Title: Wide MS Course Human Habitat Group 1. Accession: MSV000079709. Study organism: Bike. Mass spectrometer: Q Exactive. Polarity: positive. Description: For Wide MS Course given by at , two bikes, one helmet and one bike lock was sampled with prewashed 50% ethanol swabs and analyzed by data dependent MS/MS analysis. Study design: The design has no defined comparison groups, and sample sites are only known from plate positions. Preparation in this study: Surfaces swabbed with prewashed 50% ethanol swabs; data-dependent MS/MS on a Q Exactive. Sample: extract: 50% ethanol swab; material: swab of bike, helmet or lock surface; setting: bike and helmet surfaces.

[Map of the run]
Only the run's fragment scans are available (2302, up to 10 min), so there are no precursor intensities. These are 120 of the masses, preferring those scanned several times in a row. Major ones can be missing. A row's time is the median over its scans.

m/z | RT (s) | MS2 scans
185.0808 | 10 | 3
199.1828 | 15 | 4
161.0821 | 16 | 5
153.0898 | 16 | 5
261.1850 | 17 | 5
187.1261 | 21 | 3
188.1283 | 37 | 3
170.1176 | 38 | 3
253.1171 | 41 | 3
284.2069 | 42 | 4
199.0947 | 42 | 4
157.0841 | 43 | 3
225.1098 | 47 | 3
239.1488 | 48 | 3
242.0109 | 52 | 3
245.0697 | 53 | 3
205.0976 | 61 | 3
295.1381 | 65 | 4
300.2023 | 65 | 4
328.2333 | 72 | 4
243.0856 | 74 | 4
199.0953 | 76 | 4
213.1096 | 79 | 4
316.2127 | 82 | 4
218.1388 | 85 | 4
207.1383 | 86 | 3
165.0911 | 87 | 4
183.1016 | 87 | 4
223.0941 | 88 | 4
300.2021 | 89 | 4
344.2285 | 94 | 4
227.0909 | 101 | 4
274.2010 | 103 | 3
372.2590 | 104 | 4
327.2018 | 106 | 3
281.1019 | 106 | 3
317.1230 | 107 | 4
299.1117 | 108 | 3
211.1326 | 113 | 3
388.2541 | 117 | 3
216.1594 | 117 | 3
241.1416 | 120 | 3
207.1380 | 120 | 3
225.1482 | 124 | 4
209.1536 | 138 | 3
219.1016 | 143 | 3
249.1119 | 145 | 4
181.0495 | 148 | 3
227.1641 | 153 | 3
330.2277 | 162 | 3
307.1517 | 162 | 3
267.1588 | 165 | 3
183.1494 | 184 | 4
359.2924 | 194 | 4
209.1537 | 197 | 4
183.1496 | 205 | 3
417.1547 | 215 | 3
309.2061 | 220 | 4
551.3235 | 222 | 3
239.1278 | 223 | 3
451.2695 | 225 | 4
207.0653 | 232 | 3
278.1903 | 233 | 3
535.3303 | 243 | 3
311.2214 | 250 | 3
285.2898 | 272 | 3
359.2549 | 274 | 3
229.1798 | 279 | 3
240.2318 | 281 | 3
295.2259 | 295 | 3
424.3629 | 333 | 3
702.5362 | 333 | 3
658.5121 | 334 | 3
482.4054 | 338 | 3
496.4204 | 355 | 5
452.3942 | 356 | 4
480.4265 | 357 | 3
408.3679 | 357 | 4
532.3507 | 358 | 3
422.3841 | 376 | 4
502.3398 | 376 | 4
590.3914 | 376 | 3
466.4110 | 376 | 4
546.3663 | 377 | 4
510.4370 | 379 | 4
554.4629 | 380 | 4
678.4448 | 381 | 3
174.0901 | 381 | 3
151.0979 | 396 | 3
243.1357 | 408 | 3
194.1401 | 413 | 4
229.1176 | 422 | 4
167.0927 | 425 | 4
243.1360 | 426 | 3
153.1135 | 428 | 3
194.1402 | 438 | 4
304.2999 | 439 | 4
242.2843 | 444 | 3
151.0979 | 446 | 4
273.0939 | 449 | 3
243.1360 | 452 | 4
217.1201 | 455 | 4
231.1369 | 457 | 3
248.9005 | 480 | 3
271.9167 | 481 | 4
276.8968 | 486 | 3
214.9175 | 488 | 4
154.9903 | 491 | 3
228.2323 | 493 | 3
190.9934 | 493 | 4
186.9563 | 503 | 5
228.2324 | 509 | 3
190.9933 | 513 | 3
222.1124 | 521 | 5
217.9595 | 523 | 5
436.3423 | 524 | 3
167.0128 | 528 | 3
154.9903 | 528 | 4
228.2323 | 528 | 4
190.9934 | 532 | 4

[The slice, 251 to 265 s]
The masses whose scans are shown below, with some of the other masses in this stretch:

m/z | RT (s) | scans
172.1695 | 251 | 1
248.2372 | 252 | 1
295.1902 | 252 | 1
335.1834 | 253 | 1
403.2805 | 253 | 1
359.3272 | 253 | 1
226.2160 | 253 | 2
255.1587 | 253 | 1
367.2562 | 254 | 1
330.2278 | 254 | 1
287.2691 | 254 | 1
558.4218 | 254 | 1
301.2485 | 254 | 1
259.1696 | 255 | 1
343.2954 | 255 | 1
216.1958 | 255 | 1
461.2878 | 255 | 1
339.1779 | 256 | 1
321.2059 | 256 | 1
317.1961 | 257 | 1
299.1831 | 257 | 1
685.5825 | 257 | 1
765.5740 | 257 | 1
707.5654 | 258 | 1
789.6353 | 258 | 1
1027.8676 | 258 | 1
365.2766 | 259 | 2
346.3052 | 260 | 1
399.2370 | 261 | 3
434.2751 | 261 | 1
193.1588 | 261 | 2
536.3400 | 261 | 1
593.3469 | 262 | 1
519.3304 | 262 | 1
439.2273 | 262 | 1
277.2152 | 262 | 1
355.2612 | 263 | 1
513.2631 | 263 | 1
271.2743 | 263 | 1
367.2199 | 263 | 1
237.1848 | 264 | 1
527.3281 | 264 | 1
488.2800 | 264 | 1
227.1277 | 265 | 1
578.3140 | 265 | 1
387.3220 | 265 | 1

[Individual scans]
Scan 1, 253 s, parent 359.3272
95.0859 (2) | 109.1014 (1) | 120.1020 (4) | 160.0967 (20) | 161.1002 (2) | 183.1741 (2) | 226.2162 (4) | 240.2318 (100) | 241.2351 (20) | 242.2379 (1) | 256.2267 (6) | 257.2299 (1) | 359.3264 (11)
Likely CCCCCCCCCCCC(=O)NCCC[N+](C)(C)CC(O)CO or a close isomer (C20H43N2O3, [M]+). Likely class: Fatty Acyls.
Annotated peaks: 120.1020 C5H14NO2+; 160.0967 C7H14NO3+ (C13H29N lost); 240.2318 C15H30NO+ (C5H13NO2 lost); 256.2267 C15H30NO2+ (C5H13NO lost); 359.3264 precursor

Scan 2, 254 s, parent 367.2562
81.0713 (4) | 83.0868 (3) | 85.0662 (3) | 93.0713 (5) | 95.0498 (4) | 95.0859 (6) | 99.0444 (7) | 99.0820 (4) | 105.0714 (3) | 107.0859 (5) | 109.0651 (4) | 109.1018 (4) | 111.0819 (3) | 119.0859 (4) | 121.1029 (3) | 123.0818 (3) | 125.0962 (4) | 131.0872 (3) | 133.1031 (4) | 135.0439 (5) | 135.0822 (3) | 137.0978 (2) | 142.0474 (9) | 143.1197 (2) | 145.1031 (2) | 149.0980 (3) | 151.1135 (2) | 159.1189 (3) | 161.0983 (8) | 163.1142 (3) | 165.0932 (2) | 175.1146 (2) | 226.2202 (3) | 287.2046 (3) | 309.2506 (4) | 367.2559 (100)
Likely formula C18H36N2O4 ([M+Na]+, ion C18H36N2NaO4+).

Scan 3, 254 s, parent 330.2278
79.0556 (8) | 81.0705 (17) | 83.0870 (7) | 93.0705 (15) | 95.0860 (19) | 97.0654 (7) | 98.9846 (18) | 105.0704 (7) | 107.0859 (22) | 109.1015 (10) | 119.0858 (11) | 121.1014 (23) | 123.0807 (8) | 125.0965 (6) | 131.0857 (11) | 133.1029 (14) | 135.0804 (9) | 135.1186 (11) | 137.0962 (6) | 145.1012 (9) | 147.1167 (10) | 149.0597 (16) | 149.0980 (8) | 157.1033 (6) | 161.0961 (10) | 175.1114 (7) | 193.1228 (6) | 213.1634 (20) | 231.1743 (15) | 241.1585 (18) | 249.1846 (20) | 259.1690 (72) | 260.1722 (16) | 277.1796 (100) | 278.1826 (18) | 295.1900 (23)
Likely formula C17H28O5 ([M+NH4]+, ion C17H32NO5+).
Annotated peaks: 81.0705 C6H9+; 93.0705 C7H9+; 95.0860 C7H11+; 97.0654 C6H9O+; 105.0704 C8H9+; 107.0859 C8H11+; 109.1015 C8H13+; 119.0858 C9H11+; 121.1014 C9H13+; 123.0807 C8H11O+; 125.0965 C8H13O+; 131.0857 C10H11+; 135.0804 C9H11O+; 137.0962 C9H13O+ (C8H19NO4 lost); 145.1012 C11H13+; 147.1167 C11H15+; 149.0597 C9H9O2+; 161.0961 C11H13O+; 175.1114 C12H15O+; 213.1634 C16H21+; 231.1743 C16H23O+; 241.1585 C17H21O+; 249.1846 C16H25O2+; 259.1690 C17H23O2+; 277.1796 C17H25O3+ (2 H2O + NH3 lost); 295.1900 C17H27O4+ (H2O + NH3 lost)

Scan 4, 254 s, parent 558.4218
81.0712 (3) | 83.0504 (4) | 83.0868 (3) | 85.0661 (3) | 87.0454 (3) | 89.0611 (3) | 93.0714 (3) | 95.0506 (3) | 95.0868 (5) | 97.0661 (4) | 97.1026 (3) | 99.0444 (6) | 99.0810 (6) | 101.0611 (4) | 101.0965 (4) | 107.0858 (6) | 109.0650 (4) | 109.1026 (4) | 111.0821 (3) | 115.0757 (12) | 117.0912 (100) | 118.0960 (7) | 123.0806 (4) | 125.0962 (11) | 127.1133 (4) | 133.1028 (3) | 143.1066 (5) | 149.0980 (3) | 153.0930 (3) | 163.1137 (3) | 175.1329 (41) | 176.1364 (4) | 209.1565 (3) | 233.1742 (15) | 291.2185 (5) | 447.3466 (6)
Likely PPG (9), CC(O)COC(C)COC(C)COC(C)COC(C)COC(C)COC(C)COC(C)COC(C)CO (C27H56O10, [M+NH4]+).
Chance of each structure for C27H56O10 [M+NH4]+: 0.82 PPG (9), CC(O)COC(C)COC(C)COC(C)COC(C)COC(C)COC(C)COC(C)COC(C)CO; 0.18 not listed
Annotated peaks: 99.0444 C5H7O2+; 99.0810 C6H11O+; 101.0965 C6H13O+; 107.0858 C8H11+; 115.0757 C6H11O2+; 117.0912 C6H13O2+; 123.0806 C8H11O+; 125.0962 C8H13O+; 143.1066 C8H15O2+; 175.1329 C9H19O3+; 233.1742 C12H25O4+; 291.2185 C15H31O5+

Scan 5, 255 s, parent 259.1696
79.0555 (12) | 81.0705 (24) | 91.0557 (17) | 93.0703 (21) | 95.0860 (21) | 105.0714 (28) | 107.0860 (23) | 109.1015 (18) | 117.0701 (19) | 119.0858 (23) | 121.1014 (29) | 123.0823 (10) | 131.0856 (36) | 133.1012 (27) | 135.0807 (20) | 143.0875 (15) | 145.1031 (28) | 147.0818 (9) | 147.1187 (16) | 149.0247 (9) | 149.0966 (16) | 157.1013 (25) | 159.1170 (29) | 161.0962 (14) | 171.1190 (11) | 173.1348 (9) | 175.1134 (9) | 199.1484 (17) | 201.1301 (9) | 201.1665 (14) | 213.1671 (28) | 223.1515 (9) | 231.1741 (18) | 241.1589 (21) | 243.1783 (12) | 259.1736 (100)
Mass differences fit H2O to 241.1589, CO to 231.1741, C2H4O2 to 199.1484. Tentative formulas, best first: C17H23O2+, score 0.90. Assuming C17H23O2+: peaks explained: 241.1589 C17H21O+, 231.1741 C16H23O+, 199.1484 C15H19+, 161.0962 C11H13O+, 159.1170 C12H15+, 157.1013 C12H13+, 149.0966 C10H13O+, 135.0807 C9H11O+, 133.1012 C10H13+, 131.0856 C10H11+, 121.1014 C9H13+, 119.0858 C9H11+, 117.0701 C9H9+, 109.1015 C8H13+, 107.0860 C8H11+, 95.0860 C7H11+, 93.0703 C7H9+, 81.0705 C6H9+. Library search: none.

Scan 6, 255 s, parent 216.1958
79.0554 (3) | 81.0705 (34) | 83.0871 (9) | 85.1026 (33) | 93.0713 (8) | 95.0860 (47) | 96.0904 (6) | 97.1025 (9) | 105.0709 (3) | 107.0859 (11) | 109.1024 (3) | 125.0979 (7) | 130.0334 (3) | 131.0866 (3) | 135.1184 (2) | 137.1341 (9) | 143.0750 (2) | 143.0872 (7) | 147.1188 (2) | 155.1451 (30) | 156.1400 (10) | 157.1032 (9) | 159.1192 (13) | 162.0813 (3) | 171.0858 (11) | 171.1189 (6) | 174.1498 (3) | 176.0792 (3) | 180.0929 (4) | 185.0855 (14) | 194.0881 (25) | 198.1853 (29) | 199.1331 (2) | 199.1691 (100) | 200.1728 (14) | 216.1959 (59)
Likely formula C12H25NO2 ([M+H]+, ion C12H26NO2+). This scan alone may not settle the call.
Chance of each structure for C12H25NO2 [M+H]+: 0.35 NAE 10:0, CCCCCCCCCC(=O)NCCO; 0.06 2-aminoethyl decanoate, CCCCCCCCCC(=O)OCCN; 0.59 not listed
Annotated peaks: 81.0705 C6H9+; 95.0860 C7H11+; 107.0859 C8H11+; 198.1853 C12H24NO+ (H2O lost); 199.1691 C12H23O2+ (NH3 lost); 216.1959 precursor

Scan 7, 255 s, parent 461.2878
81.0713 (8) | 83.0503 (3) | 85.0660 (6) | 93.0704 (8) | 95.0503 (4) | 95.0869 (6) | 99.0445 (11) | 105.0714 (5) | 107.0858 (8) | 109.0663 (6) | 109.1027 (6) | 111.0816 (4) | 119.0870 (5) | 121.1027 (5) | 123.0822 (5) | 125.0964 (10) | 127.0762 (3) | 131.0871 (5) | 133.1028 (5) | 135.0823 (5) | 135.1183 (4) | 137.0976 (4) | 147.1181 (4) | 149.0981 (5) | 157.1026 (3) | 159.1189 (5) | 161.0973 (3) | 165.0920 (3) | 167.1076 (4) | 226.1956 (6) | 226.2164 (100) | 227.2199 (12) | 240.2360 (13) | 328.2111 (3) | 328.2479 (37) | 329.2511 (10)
Low-mass fragments fit 125.0964 C8H13O+, 107.0858 C8H11+, 99.0445 C5H7O2+, 93.0704 C7H9+. Formula: undetermined. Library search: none.

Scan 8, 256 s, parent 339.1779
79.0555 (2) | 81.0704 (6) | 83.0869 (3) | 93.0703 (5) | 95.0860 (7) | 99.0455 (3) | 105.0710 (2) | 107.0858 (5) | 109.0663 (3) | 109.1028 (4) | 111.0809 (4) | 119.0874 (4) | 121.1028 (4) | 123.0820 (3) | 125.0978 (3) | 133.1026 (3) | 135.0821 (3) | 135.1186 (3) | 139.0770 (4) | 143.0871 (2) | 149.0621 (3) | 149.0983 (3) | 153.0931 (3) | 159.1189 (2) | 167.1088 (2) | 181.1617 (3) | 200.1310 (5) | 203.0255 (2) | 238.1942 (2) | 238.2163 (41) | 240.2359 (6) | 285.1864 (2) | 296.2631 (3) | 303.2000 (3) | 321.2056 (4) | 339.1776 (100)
Composition C16H28NaO6+; not identified further. Another ion of the same compound would help confirm this.

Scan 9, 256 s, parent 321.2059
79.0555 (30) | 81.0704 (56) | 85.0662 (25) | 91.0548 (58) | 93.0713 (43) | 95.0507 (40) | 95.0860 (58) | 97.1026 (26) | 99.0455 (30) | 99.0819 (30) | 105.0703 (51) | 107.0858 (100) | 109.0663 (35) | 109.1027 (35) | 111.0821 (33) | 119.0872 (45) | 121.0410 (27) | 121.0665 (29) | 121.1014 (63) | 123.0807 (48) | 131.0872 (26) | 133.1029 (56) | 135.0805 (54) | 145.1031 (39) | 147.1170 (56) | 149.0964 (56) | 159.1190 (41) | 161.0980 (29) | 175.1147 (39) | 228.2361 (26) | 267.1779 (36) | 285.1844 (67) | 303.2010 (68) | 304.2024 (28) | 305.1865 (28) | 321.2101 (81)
Mass differences fit 2 H2O to 285.1844. Low-mass fragments fit 149.0964 C10H13O+, 147.1170 C11H15+, 123.0807 C8H11O+, 121.1014 C9H13+, 107.0858 C8H11+, 105.0703 C8H9+, 95.0860 C7H11+, 91.0548 C7H7+, 81.0704 C6H9+. Possible markers: 91.0548 (benzyl or tropylium). Formula: undetermined. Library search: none.

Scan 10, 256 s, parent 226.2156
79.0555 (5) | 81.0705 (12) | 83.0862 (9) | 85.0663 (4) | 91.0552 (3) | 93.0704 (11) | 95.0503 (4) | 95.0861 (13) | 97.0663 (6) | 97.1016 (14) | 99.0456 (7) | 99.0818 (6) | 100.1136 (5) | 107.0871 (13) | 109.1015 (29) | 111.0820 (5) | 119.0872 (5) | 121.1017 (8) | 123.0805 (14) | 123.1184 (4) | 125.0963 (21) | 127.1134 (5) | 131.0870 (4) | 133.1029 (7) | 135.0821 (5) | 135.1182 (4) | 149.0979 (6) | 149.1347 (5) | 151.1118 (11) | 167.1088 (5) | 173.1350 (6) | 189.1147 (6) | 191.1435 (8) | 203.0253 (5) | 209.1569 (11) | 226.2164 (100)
Best ion formula, uncertain: C14H28NO+. May be an in-source fragment.

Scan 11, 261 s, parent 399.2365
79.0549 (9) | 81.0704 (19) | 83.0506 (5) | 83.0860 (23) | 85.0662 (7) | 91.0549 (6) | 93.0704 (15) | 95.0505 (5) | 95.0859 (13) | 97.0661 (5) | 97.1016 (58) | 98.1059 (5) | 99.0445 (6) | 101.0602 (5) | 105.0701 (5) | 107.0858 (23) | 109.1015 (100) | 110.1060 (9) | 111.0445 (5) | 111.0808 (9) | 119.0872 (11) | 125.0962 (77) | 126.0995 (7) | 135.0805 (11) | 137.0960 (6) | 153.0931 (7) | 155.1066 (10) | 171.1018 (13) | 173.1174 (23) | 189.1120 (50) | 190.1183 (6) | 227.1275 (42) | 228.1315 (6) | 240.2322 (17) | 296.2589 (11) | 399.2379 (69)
Likely formula C21H34O7 ([M+H]+, ion C21H35O7+).
Annotated peaks: 79.0549 C6H7+; 81.0704 C6H9+; 83.0860 C6H11+; 91.0549 C7H7+; 93.0704 C7H9+; 95.0859 C7H11+; 97.1016 C7H13+; 99.0445 C5H7O2+; 101.0602 C5H9O2+; 105.0701 C8H9+; 107.0858 C8H11+; 109.1015 C8H13+; 111.0445 C6H7O2+; 111.0808 C7H11O+; 125.0962 C8H13O+; 135.0805 C9H11O+; 137.0960 C9H13O+; 155.1066 C9H15O2+; 171.1018 C9H15O3+; 173.1174 C9H17O3+; 189.1120 C9H17O4+; 227.1275 C12H19O4+ (C9H16O3 lost); 399.2379 precursor

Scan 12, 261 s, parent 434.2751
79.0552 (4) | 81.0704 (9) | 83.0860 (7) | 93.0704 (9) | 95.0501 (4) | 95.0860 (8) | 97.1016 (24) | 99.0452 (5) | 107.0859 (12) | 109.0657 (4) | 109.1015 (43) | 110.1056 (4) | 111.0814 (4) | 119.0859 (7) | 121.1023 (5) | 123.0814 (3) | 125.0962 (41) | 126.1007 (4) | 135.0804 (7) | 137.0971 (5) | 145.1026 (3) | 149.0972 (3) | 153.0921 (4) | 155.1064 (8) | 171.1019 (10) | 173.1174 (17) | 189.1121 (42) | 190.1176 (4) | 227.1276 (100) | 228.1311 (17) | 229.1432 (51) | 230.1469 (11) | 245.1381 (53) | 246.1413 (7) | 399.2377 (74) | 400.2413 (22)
Likely formula C21H36O8 ([M+NH4]+, ion C21H40NO8+).
Annotated peaks: 79.0552 C6H7+; 81.0704 C6H9+; 83.0860 C6H11+; 93.0704 C7H9+; 95.0860 C7H11+; 97.1016 C7H13+; 99.0452 C5H7O2+; 107.0859 C8H11+; 109.1015 C8H13+; 111.0814 C7H11O+; 119.0859 C9H11+; 121.1023 C9H13+; 125.0962 C8H13O+; 135.0804 C9H11O+; 137.0971 C9H13O+; 153.0921 C9H13O2+; 155.1064 C9H15O2+; 171.1019 C9H15O3+; 173.1174 C9H17O3+; 189.1121 C9H17O4+; 227.1276 C12H19O4+; 229.1432 C12H21O4+; 245.1381 C12H21O5+ (C9H19NO3 lost); 399.2377 C21H35O7+ (H2O + NH3 lost)

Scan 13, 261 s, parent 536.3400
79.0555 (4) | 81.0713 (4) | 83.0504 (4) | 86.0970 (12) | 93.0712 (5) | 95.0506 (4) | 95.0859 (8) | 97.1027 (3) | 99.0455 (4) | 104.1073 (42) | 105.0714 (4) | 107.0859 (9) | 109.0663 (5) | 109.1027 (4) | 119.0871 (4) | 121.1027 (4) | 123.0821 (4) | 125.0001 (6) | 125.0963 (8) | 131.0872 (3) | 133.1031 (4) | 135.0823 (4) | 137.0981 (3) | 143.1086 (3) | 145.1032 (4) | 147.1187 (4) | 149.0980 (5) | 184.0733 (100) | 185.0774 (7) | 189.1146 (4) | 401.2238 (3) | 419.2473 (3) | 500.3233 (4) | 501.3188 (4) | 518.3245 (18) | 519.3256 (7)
Low-mass fragments fit 125.0963 C8H13O+, 107.0859 C8H11+, 104.1073 C5H14NO+, 95.0859 C7H11+, 86.0970 C5H12N+. Possible markers: 104.1073 (choline). Formula: undetermined. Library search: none.

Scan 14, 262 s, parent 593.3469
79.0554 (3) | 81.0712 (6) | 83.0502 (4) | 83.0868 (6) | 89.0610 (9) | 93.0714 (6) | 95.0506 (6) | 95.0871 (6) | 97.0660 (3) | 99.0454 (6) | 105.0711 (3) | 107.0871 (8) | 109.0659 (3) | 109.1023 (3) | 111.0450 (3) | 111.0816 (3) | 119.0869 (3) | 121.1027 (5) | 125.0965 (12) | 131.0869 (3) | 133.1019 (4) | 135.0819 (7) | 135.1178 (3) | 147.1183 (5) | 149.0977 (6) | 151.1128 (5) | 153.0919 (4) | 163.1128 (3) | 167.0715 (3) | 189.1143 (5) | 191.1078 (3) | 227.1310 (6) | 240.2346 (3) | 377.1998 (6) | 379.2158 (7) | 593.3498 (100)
Low-mass fragments fit 163.1128 C11H15O+, 153.0919 C9H13O2+, 151.1128 C10H15O+, 135.1178 C10H15+, 133.1019 C10H13+, 125.0965 C8H13O+, 111.0450 C6H7O2+. Formula: undetermined. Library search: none.

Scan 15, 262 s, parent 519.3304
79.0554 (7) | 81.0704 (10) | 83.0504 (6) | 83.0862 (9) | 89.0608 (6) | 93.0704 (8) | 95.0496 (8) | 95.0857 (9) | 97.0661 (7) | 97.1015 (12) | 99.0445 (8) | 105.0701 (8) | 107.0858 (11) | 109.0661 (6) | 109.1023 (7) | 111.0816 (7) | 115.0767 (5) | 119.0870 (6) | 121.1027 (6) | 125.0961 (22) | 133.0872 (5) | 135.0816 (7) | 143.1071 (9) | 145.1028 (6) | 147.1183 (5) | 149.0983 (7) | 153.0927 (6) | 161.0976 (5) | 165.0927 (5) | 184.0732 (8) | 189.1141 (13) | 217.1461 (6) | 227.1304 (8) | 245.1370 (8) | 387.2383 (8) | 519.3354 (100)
Low-mass fragments fit 143.1071 C8H15O2+, 107.0858 C8H11+, 105.0701 C8H9+, 99.0445 C5H7O2+, 97.1015 C7H13+, 95.0857 C7H11+, 95.0496 C6H7O+, 93.0704 C7H9+, 83.0862 C6H11+, 81.0704 C6H9+. Formula: undetermined. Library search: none.

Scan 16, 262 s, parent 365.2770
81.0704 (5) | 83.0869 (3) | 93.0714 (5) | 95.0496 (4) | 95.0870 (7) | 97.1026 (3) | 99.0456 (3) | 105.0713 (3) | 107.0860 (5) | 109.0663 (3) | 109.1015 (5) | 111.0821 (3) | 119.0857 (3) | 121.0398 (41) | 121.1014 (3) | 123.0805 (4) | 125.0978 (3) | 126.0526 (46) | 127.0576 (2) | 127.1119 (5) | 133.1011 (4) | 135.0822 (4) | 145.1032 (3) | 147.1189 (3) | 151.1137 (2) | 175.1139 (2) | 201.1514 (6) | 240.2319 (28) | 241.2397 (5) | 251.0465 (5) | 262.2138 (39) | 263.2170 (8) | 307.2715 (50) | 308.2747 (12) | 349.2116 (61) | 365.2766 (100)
Best ion formula, uncertain: C19H38N2NaO3+. This scan alone may not settle the call.
Annotated peaks: 81.0704 C6H9+; 95.0496 C6H7O+; 107.0860 C8H11+; 109.1015 C8H13+; 119.0857 C9H11+; 121.1014 C9H13+; 123.0805 C8H11O+; 126.0526 C4H9NNaO2+; 127.1119 C8H15O+; 133.1011 C10H13+; 240.2319 C15H30NO+ (C4H8NNaO2 lost); 262.2138 C15H29NNaO+ (C4H9NO2 lost); 307.2715 C17H36N2NaO+ (C2H2O2 lost); 365.2766 precursor

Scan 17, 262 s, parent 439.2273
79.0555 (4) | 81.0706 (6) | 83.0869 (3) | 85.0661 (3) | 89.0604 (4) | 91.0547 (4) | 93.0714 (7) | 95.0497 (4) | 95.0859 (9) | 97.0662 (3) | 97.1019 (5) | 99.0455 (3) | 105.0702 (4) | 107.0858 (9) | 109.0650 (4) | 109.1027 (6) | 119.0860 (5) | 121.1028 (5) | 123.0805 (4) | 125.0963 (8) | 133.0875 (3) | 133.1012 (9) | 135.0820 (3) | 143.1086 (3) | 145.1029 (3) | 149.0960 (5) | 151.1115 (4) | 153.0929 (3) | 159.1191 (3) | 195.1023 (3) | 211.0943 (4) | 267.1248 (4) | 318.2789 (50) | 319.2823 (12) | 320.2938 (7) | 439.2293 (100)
Low-mass fragments fit 133.1012 C10H13+, 125.0963 C8H13O+, 123.0805 C8H11O+, 119.0860 C9H11+, 109.0650 C7H9O+, 107.0858 C8H11+, 105.0702 C8H9+, 97.1019 C7H13+, 95.0859 C7H11+, 95.0497 C6H7O+, 91.0547 C7H7+, 89.0604 C4H9O2+, 81.0706 C6H9+. Formula: undetermined. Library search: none.

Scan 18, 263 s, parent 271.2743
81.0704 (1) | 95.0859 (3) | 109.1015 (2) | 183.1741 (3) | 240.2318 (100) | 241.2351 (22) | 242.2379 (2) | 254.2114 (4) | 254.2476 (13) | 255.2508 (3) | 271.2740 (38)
Tentatively N-[3-(methylamino)propyl]dodecanamide, CCCCCCCCCCCC(=O)NCCCNC or a related isomer (C16H34N2O, [M+H]+).
Annotated peaks: 240.2318 C15H30NO+ (CH5N lost); 254.2476 C16H32NO+ (NH3 lost); 271.2740 precursor

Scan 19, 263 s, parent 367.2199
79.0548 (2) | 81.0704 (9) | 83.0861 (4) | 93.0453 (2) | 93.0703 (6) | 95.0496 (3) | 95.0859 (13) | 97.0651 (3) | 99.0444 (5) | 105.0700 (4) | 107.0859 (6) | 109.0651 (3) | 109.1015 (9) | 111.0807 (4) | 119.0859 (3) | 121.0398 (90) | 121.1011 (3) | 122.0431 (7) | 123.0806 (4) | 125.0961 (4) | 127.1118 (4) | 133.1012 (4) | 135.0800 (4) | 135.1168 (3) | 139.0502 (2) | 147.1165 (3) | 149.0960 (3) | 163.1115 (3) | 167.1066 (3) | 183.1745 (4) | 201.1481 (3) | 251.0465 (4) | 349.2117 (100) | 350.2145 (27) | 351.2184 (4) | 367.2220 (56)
Low-mass fragments fit 109.1015 C8H13+, 107.0859 C8H11+, 95.0859 C7H11+, 93.0703 C7H9+, 81.0704 C6H9+. Tentative formulas, best first: C17H32N2NaO5+, score 0.10. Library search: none.

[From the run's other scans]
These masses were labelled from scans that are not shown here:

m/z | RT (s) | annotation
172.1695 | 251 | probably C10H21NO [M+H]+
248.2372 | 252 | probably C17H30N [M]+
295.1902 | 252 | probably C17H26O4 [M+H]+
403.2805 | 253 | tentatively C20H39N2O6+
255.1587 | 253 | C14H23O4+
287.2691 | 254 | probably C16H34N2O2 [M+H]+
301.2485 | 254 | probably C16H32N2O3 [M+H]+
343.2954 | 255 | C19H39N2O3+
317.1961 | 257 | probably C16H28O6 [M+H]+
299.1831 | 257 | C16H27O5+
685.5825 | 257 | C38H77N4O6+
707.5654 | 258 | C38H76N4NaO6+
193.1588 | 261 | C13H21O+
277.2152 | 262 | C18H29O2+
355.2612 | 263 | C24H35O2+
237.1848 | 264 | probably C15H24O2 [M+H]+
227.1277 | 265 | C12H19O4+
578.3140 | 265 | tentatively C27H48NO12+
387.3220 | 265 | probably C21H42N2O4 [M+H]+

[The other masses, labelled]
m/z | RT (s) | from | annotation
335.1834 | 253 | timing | probably [M+Na]+ of the molecule that gives 330.2278 (C17H28O5)
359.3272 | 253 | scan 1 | likely CCCCCCCCCCCC(=O)NCCC[N+](C)(C)CC(O)CO or an isomer, C20H43N2O3 [M]+, usually a lab contaminant
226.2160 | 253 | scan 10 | tentatively C14H28NO+
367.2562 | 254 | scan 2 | probably C18H36N2O4 [M+Na]+
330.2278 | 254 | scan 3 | probably C17H28O5 [M+NH4]+
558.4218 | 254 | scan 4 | likely PPG (9), C27H56O10 [M+NH4]+, usually a lab contaminant
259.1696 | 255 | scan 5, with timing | probably [M+H-2H2O]+ of the molecule that gives 295.1902 (C17H26O4)
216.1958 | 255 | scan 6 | probably C12H25NO2 [M+H]+
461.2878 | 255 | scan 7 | no label
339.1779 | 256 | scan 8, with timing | probably [M+Na]+ of the molecule that gives 317.1961 (C16H28O6)
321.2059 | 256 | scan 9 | no label
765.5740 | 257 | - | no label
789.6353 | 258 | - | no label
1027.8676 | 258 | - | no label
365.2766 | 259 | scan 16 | tentatively C19H38N2NaO3+
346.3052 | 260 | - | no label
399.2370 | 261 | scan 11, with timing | probably [M+H-H2O]+ of the molecule that gives 434.2751 (C21H36O8)
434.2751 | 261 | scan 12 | probably C21H36O8 [M+NH4]+
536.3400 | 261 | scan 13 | no label
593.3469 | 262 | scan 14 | no label
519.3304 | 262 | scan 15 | no label
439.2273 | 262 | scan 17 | no label
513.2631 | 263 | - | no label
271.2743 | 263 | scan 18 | tentatively N-[3-(methylamino)propyl]dodecanamide or an isomer, C16H34N2O [M+H]+, usually a lab contaminant
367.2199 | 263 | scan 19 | no label
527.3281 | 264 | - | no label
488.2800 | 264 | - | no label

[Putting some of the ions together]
- At 252 s, 2 masses probably come from one molecule, C17H26O4: 295.1902 [M+H]+ and 259.1696 [M+H-2H2O]+.
- At 254 s, 2 masses probably come from one molecule, C17H28O5: 330.2278 [M+NH4]+ and 335.1834 [M+Na]+.
- At 257 s, 2 masses probably come from one molecule, C16H28O6: 317.1961 [M+H]+ and 339.1779 [M+Na]+.
- At 261 s, 2 masses probably come from one molecule, C21H36O8: 434.2751 [M+NH4]+ and 399.2370 [M+H-H2O]+.